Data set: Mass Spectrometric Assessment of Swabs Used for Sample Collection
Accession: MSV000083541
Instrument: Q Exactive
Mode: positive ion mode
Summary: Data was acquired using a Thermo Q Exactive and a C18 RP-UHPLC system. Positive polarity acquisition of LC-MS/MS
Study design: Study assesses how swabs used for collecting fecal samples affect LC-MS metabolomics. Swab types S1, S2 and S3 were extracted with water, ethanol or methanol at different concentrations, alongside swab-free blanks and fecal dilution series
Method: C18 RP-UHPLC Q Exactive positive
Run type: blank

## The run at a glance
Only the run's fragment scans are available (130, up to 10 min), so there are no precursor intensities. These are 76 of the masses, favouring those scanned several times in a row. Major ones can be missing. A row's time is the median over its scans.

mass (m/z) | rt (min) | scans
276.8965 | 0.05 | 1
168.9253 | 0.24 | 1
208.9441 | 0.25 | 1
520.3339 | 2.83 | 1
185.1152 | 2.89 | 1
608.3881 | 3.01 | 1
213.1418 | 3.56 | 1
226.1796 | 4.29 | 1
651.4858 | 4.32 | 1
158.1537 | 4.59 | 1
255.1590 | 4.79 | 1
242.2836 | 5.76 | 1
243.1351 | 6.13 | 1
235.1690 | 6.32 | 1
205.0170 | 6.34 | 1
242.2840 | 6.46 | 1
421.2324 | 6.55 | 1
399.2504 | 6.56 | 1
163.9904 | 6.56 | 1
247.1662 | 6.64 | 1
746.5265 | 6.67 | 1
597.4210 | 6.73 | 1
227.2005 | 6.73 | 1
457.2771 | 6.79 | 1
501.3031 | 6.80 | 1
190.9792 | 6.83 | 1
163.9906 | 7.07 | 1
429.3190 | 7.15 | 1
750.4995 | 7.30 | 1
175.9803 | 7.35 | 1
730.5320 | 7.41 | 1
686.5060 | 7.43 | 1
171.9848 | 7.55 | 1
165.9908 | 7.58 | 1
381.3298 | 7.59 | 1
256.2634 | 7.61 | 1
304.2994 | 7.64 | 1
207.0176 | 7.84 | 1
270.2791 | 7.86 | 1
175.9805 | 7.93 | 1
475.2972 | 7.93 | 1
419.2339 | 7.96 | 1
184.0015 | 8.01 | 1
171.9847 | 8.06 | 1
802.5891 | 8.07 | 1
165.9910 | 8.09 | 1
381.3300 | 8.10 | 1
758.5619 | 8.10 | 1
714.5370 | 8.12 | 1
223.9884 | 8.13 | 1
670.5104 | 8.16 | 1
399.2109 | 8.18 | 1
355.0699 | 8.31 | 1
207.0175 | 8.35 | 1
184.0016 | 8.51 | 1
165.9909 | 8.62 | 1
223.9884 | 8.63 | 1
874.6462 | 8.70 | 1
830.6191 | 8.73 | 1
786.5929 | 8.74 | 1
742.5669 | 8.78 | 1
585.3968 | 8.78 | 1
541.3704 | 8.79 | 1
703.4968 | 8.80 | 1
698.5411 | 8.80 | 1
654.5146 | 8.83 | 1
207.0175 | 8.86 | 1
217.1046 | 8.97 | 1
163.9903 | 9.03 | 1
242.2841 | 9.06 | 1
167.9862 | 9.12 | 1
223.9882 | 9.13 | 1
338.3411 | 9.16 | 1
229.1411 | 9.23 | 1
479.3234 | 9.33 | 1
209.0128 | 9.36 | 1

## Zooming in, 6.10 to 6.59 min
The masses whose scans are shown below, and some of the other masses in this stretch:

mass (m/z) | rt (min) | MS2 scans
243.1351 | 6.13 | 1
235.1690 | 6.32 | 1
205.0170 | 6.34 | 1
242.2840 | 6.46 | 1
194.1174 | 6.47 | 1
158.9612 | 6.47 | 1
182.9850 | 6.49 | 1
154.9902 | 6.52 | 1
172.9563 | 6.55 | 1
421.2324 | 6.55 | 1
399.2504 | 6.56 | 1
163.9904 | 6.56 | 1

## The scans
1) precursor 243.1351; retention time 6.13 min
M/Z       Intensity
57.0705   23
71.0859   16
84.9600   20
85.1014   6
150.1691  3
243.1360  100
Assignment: Unknown.

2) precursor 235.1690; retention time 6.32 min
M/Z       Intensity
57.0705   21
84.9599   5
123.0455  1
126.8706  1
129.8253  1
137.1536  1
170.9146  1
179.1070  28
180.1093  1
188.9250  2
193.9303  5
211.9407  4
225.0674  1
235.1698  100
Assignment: Likely 3,5-Ditert-butyl-4-hydroxybenzaldehyde, CC(C)(C)c1cc(C=O)cc(C(C)(C)C)c1O (C15H22O2, [M+H]+). This scan alone may not settle the call.
Annotated peaks: m/z 57.0705 C4H9+ from *C(C)(C)C; m/z 179.1070 C11H15O2+ from *c1cc(C=O)cc(C(C)(C)C)c1O; m/z 235.1698 C15H23O2+ precursor
Possible structures for C15H22O2 [M+H]+ (probability): 82% 3,5-Ditert-butyl-4-hydroxybenzaldehyde, CC(C)(C)c1cc(C=O)cc(C(C)(C)C)c1O; 6% 3,5-Di-tert-butylsalicylaldehyde, CC(C)(C)c1cc(C=O)c(O)c(C(C)(C)C)c1; 12% other

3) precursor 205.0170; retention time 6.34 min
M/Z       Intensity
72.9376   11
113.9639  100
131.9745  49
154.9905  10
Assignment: Likely inorganic or metal-containing ion.

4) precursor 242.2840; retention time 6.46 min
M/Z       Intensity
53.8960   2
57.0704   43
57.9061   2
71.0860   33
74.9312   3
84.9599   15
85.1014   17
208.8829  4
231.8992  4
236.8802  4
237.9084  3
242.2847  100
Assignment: Composition C16H36N+; not identified further. Class: Organonitrogen compounds. This scan alone may not settle the call.
Annotated peaks: m/z 57.0704 C4H9+; m/z 71.0860 C5H11+; m/z 85.1014 C6H13+; m/z 242.2847 C16H36N+ precursor

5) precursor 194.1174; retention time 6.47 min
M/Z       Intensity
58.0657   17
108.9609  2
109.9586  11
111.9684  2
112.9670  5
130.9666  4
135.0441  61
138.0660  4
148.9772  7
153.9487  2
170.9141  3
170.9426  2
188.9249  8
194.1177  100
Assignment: Composition C11H16NO2+; not identified further. This scan alone may not settle the call.
Annotated peaks: m/z 58.0657 C3H8N+; m/z 135.0441 C8H7O2+ (C3H9N lost); m/z 194.1177 C11H16NO2+ precursor
Possible structures for C11H16NO2 [M]+ (probability): 47% (4-carboxyphenyl)methyl-trimethylazanium, C[N+](C)(C)Cc1ccc(C(=O)O)cc1; 53% other

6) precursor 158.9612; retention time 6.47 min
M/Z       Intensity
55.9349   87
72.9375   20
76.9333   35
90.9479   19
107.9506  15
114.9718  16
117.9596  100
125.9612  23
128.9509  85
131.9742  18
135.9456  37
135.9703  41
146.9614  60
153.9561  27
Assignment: Likely inorganic or metal-containing ion.

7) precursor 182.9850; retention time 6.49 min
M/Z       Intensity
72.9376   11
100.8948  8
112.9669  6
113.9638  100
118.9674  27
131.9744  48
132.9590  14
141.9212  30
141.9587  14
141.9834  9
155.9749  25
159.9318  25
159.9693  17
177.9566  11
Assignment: Likely inorganic or metal-containing ion.

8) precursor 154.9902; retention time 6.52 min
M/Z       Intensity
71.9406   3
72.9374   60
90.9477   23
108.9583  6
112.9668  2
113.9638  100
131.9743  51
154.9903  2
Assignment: Likely inorganic or metal-containing ion.

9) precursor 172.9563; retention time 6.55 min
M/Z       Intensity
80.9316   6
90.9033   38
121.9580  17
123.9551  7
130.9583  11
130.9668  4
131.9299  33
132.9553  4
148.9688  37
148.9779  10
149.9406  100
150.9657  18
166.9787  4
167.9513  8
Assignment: Likely inorganic or metal-containing ion.

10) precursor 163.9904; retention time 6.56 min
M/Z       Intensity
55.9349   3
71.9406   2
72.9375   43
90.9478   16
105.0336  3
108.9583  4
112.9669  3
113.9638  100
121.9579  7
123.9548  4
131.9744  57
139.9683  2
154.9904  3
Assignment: Likely inorganic or metal-containing ion.

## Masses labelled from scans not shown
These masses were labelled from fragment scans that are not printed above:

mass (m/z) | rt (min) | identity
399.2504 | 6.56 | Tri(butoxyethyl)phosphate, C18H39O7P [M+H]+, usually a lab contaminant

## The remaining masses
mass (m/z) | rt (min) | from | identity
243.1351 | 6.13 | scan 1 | no label
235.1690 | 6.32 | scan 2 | likely 3,5-Ditert-butyl-4-hydroxybenzaldehyde, C15H22O2 [M+H]+, usually a lab contaminant
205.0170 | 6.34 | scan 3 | probably an inorganic or metal-containing ion
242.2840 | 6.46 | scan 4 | probably C16H36N+
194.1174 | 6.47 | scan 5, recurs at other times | probably C11H16NO2+ (perhaps background, or a peak's tail)
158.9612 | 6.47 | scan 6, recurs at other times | probably an inorganic or metal-containing ion (perhaps background, or a peak's tail)
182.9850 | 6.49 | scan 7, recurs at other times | probably an inorganic or metal-containing ion (perhaps background, or a peak's tail)
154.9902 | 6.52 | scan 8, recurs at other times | probably an inorganic or metal-containing ion (perhaps background, or a peak's tail)
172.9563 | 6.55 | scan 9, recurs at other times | probably an inorganic or metal-containing ion (perhaps background, or a peak's tail)
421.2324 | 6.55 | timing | probably [M+Na]+ of the molecule that gives 399.2504 (Tri(butoxyethyl)phosphate), usually a lab contaminant
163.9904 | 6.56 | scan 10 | probably an inorganic or metal-containing ion

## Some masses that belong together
- At 6.56 min, 2 masses probably come from one molecule, Tri(butoxyethyl)phosphate (C18H39O7P), usually a lab contaminant: 399.2504 [M+H]+ and 421.2324 [M+Na]+.